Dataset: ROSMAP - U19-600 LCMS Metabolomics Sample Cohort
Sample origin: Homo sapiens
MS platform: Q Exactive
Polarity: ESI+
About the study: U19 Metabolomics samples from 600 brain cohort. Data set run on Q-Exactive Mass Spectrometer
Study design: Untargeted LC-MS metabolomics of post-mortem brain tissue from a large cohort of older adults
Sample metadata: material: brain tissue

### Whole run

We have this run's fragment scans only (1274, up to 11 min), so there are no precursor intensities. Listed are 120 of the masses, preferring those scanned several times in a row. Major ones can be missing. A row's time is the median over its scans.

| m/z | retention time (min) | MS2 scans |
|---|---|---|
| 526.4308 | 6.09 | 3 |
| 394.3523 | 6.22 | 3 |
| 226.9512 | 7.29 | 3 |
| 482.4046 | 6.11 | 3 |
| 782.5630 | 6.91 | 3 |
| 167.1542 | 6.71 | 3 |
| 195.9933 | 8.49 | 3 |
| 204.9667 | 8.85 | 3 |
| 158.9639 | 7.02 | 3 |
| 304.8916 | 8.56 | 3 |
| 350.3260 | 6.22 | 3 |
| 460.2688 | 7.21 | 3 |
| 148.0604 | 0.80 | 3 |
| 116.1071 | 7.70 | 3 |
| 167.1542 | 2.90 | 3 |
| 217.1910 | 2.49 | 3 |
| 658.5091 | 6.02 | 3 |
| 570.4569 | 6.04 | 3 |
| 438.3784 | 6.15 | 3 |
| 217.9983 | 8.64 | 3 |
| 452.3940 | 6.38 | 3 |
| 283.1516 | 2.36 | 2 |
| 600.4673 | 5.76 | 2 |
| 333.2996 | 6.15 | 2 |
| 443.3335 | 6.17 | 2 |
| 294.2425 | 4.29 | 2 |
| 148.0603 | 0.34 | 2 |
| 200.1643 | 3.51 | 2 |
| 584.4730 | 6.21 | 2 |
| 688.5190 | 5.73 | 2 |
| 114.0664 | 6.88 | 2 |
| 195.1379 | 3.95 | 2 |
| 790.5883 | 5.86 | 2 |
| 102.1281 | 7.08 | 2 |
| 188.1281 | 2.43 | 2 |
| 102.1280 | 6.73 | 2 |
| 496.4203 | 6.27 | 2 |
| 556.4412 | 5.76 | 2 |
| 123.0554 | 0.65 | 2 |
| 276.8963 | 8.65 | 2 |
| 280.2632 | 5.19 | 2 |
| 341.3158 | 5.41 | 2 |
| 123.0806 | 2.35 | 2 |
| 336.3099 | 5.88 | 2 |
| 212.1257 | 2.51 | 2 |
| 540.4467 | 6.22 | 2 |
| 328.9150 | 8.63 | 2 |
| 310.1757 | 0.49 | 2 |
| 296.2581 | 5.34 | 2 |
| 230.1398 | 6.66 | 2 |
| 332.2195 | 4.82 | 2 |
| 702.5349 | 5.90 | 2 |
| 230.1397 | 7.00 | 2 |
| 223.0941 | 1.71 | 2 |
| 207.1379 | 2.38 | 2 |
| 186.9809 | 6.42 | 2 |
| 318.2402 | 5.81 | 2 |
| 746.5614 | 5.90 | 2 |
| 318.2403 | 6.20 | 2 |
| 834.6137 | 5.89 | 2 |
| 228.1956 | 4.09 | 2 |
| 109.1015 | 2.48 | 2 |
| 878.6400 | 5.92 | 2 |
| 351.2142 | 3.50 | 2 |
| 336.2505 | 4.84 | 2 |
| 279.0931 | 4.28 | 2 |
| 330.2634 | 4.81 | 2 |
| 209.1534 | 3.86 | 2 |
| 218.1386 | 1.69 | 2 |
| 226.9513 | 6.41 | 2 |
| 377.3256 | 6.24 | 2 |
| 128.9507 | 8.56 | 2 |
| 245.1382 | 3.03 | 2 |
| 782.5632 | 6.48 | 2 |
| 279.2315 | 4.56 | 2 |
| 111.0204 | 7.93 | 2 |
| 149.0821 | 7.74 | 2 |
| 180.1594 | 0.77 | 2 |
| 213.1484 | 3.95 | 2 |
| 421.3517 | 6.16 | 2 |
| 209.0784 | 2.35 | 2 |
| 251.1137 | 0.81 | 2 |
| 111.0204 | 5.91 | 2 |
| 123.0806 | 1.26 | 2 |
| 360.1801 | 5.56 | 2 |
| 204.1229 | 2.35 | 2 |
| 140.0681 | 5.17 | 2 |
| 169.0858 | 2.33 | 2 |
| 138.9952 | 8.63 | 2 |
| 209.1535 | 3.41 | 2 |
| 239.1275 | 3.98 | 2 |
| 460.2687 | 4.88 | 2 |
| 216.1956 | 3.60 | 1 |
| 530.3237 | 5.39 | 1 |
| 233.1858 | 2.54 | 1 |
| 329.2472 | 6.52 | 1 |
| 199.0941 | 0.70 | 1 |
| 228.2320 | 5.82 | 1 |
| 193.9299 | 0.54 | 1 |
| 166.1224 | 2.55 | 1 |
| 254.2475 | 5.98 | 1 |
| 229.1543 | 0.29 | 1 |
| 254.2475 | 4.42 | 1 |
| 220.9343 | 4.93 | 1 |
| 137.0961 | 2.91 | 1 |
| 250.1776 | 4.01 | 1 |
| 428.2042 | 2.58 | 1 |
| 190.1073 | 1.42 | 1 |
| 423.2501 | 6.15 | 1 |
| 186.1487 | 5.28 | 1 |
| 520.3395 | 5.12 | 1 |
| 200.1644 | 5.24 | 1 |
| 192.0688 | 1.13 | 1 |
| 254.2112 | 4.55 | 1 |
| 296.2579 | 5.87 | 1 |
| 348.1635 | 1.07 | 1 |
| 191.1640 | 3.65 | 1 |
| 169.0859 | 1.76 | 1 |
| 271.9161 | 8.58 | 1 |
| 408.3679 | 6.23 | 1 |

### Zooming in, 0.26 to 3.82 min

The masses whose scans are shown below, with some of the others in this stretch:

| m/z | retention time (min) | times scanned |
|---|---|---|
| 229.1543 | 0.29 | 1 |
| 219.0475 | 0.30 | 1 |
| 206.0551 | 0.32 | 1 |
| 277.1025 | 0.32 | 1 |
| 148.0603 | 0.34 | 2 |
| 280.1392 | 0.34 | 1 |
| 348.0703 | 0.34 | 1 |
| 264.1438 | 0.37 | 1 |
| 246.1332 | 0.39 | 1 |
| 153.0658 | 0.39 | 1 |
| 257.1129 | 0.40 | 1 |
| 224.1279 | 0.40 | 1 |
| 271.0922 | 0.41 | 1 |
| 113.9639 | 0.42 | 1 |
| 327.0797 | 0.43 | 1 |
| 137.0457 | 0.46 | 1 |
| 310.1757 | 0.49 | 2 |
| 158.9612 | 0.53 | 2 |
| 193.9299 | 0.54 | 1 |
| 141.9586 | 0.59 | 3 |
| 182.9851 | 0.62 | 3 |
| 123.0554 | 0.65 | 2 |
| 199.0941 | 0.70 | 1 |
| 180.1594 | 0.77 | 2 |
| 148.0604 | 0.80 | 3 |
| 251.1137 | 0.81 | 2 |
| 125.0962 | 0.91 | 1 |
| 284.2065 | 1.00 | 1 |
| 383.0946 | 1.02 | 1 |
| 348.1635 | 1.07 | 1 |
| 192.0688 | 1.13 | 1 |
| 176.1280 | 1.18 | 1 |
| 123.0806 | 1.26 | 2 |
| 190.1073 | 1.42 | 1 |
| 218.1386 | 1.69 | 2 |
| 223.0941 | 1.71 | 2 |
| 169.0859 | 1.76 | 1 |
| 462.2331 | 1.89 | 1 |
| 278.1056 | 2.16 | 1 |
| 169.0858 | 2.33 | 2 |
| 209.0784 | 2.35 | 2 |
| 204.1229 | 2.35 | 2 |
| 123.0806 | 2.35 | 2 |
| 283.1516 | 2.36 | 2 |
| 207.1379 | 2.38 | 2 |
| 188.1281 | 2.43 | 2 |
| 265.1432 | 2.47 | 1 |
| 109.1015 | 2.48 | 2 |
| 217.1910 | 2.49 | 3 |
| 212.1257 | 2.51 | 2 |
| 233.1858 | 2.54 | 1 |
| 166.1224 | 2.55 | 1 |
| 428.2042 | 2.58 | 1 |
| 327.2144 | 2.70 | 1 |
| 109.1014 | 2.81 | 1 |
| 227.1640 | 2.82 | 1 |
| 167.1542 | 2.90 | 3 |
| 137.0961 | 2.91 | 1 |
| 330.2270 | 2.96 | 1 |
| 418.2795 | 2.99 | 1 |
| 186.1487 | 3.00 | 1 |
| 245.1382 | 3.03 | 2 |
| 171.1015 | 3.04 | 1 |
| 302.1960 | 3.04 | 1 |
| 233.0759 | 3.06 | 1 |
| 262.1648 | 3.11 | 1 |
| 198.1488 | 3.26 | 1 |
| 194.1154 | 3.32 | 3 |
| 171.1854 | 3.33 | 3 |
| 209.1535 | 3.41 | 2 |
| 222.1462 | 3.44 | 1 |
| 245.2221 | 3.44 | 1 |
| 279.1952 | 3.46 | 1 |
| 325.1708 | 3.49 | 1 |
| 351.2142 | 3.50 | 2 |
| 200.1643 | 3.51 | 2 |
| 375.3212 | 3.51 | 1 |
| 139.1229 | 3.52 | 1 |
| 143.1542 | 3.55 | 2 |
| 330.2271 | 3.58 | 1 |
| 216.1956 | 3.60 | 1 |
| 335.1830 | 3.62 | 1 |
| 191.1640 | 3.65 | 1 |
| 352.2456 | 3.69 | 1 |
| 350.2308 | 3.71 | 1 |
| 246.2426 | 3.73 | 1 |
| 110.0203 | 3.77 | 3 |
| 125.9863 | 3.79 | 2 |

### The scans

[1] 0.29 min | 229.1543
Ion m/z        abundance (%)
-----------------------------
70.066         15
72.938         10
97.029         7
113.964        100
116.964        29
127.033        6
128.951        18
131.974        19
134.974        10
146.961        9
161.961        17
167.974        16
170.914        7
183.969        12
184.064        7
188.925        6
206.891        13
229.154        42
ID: The ion is C11H21N2O3+. This scan alone may not settle the call. Some main peaks are unassigned, so the spectrum may be mixed.

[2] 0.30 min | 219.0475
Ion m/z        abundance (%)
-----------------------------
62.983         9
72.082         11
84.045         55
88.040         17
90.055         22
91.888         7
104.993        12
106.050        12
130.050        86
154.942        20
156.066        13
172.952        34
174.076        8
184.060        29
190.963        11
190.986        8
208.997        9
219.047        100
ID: Fragments with one fitting formula: 84.045 C4H6NO+. Commonly read as 84.045 (glutamate or glutamine fragment), though other structures fit.

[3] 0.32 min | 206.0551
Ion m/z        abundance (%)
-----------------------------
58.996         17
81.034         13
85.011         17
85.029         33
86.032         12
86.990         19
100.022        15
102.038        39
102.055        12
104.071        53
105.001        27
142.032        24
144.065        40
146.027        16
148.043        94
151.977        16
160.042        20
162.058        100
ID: Best ion formula, uncertain: C5H14NNaO4P+. This scan alone may not settle the call. Some main peaks are unassigned, so the spectrum may be mixed.

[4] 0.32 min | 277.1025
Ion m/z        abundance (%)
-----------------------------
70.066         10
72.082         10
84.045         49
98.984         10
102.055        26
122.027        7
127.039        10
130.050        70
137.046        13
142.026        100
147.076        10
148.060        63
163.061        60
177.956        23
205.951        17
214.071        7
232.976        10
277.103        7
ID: Tentatively .gamma.-Glutamyl-L-glutamic Acid, NC(CCC(=O)NC(CCC(=O)O)C(=O)O)C(=O)O (C10H16N2O7, [M+H]+). Class: Carboxylic acids and derivatives.
Possible structures for C10H16N2O7 [M+H]+ (probability): .gamma.-Glutamyl-L-glutamic Acid, NC(CCC(=O)NC(CCC(=O)O)C(=O)O)C(=O)O 58% | Glu-glu, NC(CCC(=O)O)C(=O)NC(CCC(=O)O)C(=O)O 11% | 2-[(4-amino-1-carboxy-4-oxobutyl)amino]pentanedioic acid, NC(=O)CCC(NC(CCC(=O)O)C(=O)O)C(=O)O 3% | something else 28%
Peak formulas, by exact mass: 70.066 C4H8N+ | 72.082 C4H10N+ | 84.045 C4H6NO+ | 102.055 C4H8NO2+ | 127.039 C6H7O3+ | 130.050 C5H8NO3+ | 142.026 C6H6O4+• | 147.076 C5H11N2O3+ | 148.060 C5H10NO4+ | 214.071 C9H12NO5+ loss of CH5NO2 | 277.103 precursor

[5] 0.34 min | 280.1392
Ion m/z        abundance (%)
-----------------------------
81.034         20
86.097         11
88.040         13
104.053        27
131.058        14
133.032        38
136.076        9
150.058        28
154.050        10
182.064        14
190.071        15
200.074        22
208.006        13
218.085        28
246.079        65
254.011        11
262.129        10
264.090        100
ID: Best ion formula, uncertain: C11H22NO7+. Some main peaks are unassigned, so the spectrum may be mixed.

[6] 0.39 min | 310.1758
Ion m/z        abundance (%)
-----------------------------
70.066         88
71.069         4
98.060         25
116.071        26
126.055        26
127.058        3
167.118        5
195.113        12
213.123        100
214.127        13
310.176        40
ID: Likely Pro-Pro-Pro, O=C(O)C1CCCN1C(=O)C1CCCN1C(=O)C1CCCN1 or a close isomer (C15H23N3O4, [M+H]+). Class: Polypeptides.
Peak formulas, by exact mass: 70.066 C4H8N+ | 98.060 C5H8NO+ | 116.071 C5H10NO2+ | 126.055 C6H8NO2+ | 167.118 C9H15N2O+ | 195.113 C10H15N2O2+ | 213.123 C10H17N2O3+ loss of C5H7NO | 310.176 precursor

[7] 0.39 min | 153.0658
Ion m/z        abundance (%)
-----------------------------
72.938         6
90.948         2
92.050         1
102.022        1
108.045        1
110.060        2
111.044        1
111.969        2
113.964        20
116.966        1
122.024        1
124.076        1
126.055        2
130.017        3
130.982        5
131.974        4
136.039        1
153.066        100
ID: Likely formula C7H8N2O2 ([M+H]+, ion C7H9N2O2+).

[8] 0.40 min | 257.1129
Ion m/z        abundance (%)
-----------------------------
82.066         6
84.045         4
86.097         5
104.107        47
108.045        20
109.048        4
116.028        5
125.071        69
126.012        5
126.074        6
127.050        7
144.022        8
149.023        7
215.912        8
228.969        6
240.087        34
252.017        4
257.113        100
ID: Tentatively 1-(beta-Ribofuranosyl)-1,4-dihydronicotinamide, NC(=O)C1=CN(C2OC(CO)C(O)C2O)C=CC1 (C11H16N2O5, [M+H]+).
Possible structures for C11H16N2O5 [M+H]+ (probability): 1-(beta-Ribofuranosyl)-1,4-dihydronicotinamide, NC(=O)C1=CN(C2OC(CO)C(O)C2O)C=CC1 51% | O=C(NC1OC(CO)C(O)C1O)C1=CN=CCC1 4% | something else 45%
Peak formulas, by exact mass: 82.066 C5H8N+ | 84.045 C4H6NO+ | 86.097 C5H12N+ | 104.107 C5H14NO+ | 108.045 C6H6NO+ | 125.071 C6H9N2O+ | 127.050 C5H7N2O2+ | 149.023 C8H5O3+ | 240.087 C11H14NO5+ loss of NH3 | 257.113 precursor

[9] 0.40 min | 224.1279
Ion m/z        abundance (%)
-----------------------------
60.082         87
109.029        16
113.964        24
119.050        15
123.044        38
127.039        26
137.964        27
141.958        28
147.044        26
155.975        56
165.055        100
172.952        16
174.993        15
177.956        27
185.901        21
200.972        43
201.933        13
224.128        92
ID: Best ion formula, uncertain: C12H18NO3+.
Peak formulas, by exact mass: 60.082 C3H10N+ | 109.029 C6H5O2+ | 119.050 C8H7O+ | 123.044 C7H7O2+ | 127.039 C6H7O3+ loss of C6H11N | 147.044 C9H7O2+ | 165.055 C9H9O3+ loss of C3H9N | 224.128 precursor

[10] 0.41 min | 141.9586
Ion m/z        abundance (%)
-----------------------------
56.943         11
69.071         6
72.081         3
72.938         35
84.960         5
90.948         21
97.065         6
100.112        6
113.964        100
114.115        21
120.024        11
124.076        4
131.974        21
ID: Likely inorganic or metal-containing ion.

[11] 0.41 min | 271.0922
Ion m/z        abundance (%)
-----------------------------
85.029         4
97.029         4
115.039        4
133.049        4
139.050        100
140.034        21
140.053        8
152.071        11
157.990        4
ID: Likely formula C11H14N2O6 ([M+H]+, ion C11H15N2O6+).
Possible structures for C11H14N2O6 [M+H]+ (probability): 1 Beta-ribofuranosylpyridin-4-one 3-carboxamide, NC(=O)c1cn(C2OC(CO)C(O)C2O)ccc1=O 13% | something else 87%
Peak formulas, by exact mass: 85.029 C4H5O2+ | 115.039 C5H7O3+ | 139.050 C6H7N2O2+ | 140.034 C6H6NO3+ | 152.071 C8H10NO2+

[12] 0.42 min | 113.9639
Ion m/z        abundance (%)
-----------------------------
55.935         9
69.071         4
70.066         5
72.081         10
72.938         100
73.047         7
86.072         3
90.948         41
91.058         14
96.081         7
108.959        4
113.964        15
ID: Likely iron adduct ion: FeC2H4NO+.

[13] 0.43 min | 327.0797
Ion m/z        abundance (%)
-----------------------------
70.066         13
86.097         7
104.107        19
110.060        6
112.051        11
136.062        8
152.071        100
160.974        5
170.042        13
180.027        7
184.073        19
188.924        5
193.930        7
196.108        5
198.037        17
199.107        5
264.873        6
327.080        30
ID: [M+Na]+ of C11H16N2O8; a weak lead is spaglumic acid, CC(=O)NC(CC(=O)O)C(=O)NC(CCC(=O)O)C(=O)O or something close to it. Class: Carboxylic acids and derivatives. This scan alone may not settle the call.
Possible structures for C11H16N2O8 [M+Na]+ (probability): spaglumic acid, CC(=O)NC(CC(=O)O)C(=O)NC(CCC(=O)O)C(=O)O 21% | CC(=O)NC(CC(=O)NC(CCC(=O)O)C(=O)O)C(=O)O 8% | O=CNC(CCC(=O)O)C(=O)NC(CCC(=O)O)C(=O)O (in silico) 5% | something else 66%
Peak formulas, by exact mass: 70.066 C4H8N+ | 86.097 C5H12N+ | 104.107 C5H14NO+ | 110.060 C6H8NO+ | 152.071 C8H10NO2+ | 170.042 C5H9NNaO4+ | 180.027 C6H7NNaO4+ | 198.037 C6H9NNaO5+ | 199.107 C9H15N2O3+ | 327.080 precursor

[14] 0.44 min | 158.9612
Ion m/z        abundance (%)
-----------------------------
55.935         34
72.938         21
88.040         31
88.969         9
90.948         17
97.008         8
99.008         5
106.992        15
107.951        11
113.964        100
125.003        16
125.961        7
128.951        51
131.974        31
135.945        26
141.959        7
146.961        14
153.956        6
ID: Likely inorganic or metal-containing ion.

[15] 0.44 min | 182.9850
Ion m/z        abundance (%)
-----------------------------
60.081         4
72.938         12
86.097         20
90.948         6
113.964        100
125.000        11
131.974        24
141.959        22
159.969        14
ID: Likely inorganic or metal-containing ion.

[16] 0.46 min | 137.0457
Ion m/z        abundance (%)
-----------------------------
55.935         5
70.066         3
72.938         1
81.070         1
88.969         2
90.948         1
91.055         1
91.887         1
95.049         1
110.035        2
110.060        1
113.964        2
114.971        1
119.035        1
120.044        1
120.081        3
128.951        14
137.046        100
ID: Likely formula C5H4N4O ([M+H]+, ion C5H5N4O+).

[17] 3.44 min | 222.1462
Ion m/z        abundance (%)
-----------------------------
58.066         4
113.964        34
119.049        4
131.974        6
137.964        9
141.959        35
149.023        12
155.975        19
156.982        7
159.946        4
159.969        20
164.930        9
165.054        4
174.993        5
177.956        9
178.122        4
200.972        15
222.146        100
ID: The ion is C11H21NNaO2+. This ion alone may not settle the call. Some main peaks are unassigned, so the spectrum may be mixed.

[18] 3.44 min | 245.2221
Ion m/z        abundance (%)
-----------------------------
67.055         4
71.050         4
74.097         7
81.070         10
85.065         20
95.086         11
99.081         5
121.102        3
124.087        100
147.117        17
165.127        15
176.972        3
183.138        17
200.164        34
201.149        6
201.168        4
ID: Losses from the precursor: C2H7N to 200.164. Fragments with one fitting formula: 85.065 C5H9O+.

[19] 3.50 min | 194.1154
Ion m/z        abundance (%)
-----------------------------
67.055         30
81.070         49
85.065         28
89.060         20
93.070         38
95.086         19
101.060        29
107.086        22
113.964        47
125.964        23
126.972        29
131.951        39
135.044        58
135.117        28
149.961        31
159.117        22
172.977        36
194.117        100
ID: Fragments with one fitting formula: 101.060 C5H9O2+, 95.086 C7H11+, 89.060 C4H9O2+, 85.065 C5H9O+, 81.070 C6H9+. Commonly read as 89.060 (polyethylene glycol unit), though other structures fit.

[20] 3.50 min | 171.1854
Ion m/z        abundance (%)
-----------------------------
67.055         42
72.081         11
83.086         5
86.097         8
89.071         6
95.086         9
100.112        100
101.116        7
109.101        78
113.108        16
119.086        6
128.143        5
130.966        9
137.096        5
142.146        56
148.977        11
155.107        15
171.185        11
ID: Likely formula C10H22N2 ([M+H]+, ion C10H23N2+).
Peak formulas, by exact mass: 67.055 C5H7+ | 72.081 C4H10N+ loss of C6H13N | 83.086 C6H11+ loss of C4H12N2 | 86.097 C5H12N+ loss of C5H11N | 100.112 C6H14N+ loss of C4H9N | 113.108 C6H13N2+ loss of C4H10 | 128.143 C8H18N+ loss of C2H5N | 171.185 precursor

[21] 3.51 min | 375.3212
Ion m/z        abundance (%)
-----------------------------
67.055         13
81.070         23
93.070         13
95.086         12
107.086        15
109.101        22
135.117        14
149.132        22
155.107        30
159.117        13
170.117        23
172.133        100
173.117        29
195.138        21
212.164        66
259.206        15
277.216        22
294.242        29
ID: Fragments with one fitting formula: 173.117 C9H17O3+, 172.133 C9H18NO2+, 170.117 C9H16NO2+, 159.117 C12H15+, 155.107 C9H15O2+, 149.132 C11H17+, 135.117 C10H15+, 109.101 C8H13+, 107.086 C8H11+, 95.086 C7H11+, 93.070 C7H9+, 81.070 C6H9+. Tentative formulas, best first: C20H43N2O4+ 0.43.

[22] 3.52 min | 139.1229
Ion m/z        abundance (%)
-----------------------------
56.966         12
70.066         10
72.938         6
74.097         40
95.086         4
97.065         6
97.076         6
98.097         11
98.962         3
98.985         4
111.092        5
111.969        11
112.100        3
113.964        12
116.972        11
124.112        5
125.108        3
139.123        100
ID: The ion is C8H15N2+. This scan alone may not settle the call.
Possible structures for C8H14N2 [M+H]+ (probability): 3-(diethylamino)but-2-enenitrile, CCN(CC)C(C)=CC#N 28% | something else 72%
Peak formulas, by exact mass: 70.066 C4H8N+ loss of C4H7N | 74.097 C4H12N+ loss of C4H3N | 95.086 C7H11+ loss of CH4N2 | 97.076 C5H9N2+ loss of C3H6 | 98.097 C6H12N+ loss of C2H3N | 111.092 C6H11N2+ loss of C2H4 | 125.108 C7H13N2+ loss of CH2 | 139.123 precursor

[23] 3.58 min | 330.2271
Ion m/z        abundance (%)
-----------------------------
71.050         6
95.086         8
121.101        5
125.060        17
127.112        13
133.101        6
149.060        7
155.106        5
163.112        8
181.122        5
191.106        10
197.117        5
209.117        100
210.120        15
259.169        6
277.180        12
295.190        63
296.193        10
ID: Likely formula C17H28O5 ([M+NH4]+, ion C17H32NO5+). Some main peaks are unassigned, so the spectrum may be mixed.

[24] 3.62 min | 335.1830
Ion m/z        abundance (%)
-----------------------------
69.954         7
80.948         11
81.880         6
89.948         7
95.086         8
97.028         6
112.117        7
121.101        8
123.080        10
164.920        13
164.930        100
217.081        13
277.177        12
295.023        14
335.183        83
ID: Comes out with scan 23, and together they fit one molecule, C17H28O5, as [M+NH4]+ there and [M+Na]+ here. That would make the ion C17H28NaO5+.

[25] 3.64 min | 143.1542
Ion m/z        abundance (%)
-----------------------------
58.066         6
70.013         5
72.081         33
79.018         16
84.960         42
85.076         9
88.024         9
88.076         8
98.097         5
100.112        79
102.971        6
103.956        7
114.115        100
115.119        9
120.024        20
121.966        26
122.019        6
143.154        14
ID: Likely formula C8H18N2 ([M+H]+, ion C8H19N2+).
Peak formulas, by exact mass: 58.066 C3H8N+ loss of C5H11N | 72.081 C4H10N+ loss of C4H9N | 85.076 C4H9N2+ loss of C4H10 | 98.097 C6H12N+ loss of C2H7N | 100.112 C6H14N+ loss of C2H5N | 143.154 precursor

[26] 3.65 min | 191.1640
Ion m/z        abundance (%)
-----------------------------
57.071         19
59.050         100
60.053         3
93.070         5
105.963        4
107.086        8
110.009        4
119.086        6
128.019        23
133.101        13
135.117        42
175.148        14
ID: Likely formula C10H22O3 ([M+H]+, ion C10H23O3+). Class: Organooxygen compounds.
Possible structures for C10H22O3 [M+H]+ (probability): 1-(1-butoxypropan-2-yloxy)propan-2-ol, CCCCOCC(C)OCC(C)O 17% | something else 83%
Peak formulas, by exact mass: 57.071 C4H9+ | 59.050 C3H7O+ | 93.070 C7H9+ | 107.086 C8H11+

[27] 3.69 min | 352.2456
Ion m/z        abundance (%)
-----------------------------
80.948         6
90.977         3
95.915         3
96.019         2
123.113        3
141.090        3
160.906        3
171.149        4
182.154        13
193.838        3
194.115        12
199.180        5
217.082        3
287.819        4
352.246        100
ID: Best ion formula, uncertain: C18H35NNaO4+. This ion alone may not settle the call.

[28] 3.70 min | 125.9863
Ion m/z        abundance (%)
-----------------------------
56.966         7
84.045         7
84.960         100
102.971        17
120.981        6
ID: Likely calcium adduct ion: CaC3H4NO2+.

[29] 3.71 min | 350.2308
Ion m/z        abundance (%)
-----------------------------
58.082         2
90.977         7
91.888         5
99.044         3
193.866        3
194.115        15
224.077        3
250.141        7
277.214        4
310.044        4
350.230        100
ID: Best ion formula, uncertain: C18H33NNaO4+. This scan alone may not settle the call.
Peak formulas, by exact mass: 99.044 C5H7O2+ | 194.115 C9H17NNaO2+ | 250.141 C12H21NNaO3+ | 277.214 C16H30NaO2+ loss of C2H3NO2 | 350.230 precursor

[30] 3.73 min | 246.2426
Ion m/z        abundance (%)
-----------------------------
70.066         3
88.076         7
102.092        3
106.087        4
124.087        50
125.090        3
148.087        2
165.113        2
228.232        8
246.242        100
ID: The ion is C14H32NO2+.

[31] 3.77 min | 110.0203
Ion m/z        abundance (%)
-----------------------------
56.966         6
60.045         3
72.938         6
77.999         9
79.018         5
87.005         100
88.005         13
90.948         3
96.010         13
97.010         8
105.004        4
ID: Likely inorganic or metal-containing ion. This scan alone may not settle the call.

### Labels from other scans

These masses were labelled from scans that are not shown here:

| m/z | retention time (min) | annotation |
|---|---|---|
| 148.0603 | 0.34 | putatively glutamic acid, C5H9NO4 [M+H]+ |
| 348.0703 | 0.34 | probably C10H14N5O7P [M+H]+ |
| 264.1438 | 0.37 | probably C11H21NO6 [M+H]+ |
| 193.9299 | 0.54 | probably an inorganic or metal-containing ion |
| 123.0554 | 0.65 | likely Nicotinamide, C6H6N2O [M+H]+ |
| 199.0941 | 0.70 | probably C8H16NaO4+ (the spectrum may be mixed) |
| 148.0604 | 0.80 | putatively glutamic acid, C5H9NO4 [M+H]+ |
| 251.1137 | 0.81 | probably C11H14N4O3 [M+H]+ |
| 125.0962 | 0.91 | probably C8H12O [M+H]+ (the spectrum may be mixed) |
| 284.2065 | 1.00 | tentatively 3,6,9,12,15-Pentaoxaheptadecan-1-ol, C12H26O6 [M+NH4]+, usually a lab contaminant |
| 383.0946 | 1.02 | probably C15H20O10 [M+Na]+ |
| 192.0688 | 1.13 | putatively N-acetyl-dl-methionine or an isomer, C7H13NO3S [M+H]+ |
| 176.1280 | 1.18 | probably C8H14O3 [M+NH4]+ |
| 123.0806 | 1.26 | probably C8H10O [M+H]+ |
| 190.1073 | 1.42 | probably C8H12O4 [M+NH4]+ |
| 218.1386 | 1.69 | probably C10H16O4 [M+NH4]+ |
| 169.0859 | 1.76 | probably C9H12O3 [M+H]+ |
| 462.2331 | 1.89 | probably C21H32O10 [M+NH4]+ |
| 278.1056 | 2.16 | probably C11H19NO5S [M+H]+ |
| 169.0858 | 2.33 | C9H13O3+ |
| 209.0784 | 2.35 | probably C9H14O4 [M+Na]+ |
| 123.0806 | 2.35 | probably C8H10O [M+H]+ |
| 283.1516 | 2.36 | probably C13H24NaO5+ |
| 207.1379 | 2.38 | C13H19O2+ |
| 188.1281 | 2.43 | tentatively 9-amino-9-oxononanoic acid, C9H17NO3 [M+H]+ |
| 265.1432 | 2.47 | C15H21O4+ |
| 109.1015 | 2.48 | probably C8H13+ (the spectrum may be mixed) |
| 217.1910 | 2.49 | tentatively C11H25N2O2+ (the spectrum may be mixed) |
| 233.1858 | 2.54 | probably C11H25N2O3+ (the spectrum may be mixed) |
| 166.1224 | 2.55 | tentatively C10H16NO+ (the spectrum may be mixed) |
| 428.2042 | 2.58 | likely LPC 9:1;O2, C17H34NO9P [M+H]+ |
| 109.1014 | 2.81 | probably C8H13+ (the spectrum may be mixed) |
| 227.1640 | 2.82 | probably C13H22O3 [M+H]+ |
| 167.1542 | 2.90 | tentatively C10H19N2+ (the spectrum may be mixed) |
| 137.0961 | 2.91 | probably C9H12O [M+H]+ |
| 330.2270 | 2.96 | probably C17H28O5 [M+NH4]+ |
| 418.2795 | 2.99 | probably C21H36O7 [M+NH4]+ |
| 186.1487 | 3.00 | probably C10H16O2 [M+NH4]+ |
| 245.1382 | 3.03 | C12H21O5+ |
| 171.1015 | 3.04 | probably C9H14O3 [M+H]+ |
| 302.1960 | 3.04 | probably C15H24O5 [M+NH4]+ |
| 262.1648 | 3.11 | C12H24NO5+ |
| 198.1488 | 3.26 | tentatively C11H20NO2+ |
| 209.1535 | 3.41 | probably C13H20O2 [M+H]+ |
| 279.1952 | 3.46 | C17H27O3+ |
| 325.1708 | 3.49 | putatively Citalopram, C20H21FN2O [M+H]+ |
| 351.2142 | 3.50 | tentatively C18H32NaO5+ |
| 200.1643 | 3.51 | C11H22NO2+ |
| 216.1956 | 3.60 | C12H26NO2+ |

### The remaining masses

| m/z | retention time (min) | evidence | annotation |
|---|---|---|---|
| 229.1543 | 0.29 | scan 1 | probably C11H21N2O3+ (the spectrum may be mixed) |
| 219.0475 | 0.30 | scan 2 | unknown |
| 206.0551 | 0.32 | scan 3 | tentatively C5H14NNaO4P+ (the spectrum may be mixed) |
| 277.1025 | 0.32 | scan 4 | tentatively .gamma.-Glutamyl-L-glutamic Acid, C10H16N2O7 [M+H]+ |
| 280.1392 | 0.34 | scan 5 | tentatively C11H22NO7+ (the spectrum may be mixed) |
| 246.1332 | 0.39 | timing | probably [M+H-H2O]+ of the molecule that gives 264.1438 (C11H21NO6) |
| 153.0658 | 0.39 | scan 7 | probably C7H8N2O2 [M+H]+ |
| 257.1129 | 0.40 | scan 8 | tentatively 1-(beta-Ribofuranosyl)-1,4-dihydronicotinamide, C11H16N2O5 [M+H]+ |
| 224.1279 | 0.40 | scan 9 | tentatively C12H18NO3+ |
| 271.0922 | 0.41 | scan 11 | probably C11H14N2O6 [M+H]+ |
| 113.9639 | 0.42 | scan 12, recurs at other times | probably an iron adduct ion (perhaps background, or a peak's tail) |
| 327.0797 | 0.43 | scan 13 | tentatively spaglumic acid or an isomer, C11H16N2O8 [M+Na]+ |
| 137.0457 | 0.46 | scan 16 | probably C5H4N4O [M+H]+ |
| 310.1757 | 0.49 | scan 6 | likely Pro-Pro-Pro or an isomer, C15H23N3O4 [M+H]+ |
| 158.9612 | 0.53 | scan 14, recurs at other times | probably an inorganic or metal-containing ion (perhaps background, or a peak's tail) |
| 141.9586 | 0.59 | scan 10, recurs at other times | probably an inorganic or metal-containing ion (perhaps background, or a peak's tail) |
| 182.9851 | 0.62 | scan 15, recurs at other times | probably an inorganic or metal-containing ion (perhaps background, or a peak's tail) |
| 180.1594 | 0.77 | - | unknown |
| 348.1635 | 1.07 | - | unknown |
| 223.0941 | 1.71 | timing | probably [M+Na]+ of the molecule that gives 218.1386 (C10H16O4) |
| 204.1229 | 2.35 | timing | probably [M+NH4]+ of the molecule that gives 209.0784 (C9H14O4) |
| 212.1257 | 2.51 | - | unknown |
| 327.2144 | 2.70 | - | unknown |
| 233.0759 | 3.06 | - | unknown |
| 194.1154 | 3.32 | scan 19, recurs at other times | unknown (perhaps background, or a peak's tail) |
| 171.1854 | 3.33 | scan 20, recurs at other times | probably C10H22N2 [M+H]+ (perhaps background, or a peak's tail) |
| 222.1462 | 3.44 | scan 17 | probably C11H21NNaO2+ (the spectrum may be mixed) |
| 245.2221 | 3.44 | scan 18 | unknown |
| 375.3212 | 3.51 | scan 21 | unknown |
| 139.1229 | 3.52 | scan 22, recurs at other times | probably C8H15N2+ (perhaps background, or a peak's tail) |
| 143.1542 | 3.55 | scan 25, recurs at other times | probably C8H18N2 [M+H]+ (perhaps background, or a peak's tail) |
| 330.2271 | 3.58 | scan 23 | probably C17H28O5 [M+NH4]+ (the spectrum may be mixed) |
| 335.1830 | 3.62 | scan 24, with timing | probably [M+Na]+ of the molecule that gives 330.2271 (C17H28O5) |
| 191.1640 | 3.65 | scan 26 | probably C10H22O3 [M+H]+ |
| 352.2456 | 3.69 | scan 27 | tentatively C18H35NNaO4+ |
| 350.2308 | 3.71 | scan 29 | tentatively C18H33NNaO4+ |
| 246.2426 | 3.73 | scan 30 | probably C14H32NO2+ |
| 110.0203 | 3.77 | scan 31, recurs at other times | probably an inorganic or metal-containing ion (perhaps background, or a peak's tail) |
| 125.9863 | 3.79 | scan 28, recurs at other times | probably a calcium adduct ion (perhaps background, or a peak's tail) |

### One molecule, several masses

- At 0.37 min, 2 masses probably come from one molecule, C11H21NO6: 264.1438 [M+H]+ and 246.1332 [M+H-H2O]+.
- At 1.69 min, 2 masses probably come from one molecule, C10H16O4: 218.1386 [M+NH4]+ and 223.0941 [M+Na]+.
- At 2.35 min, 2 masses probably come from one molecule, C9H14O4: 209.0784 [M+Na]+ and 204.1229 [M+NH4]+.
- At 3.58 min, 2 masses probably come from one molecule, C17H28O5: 330.2271 [M+NH4]+ and 335.1830 [M+Na]+.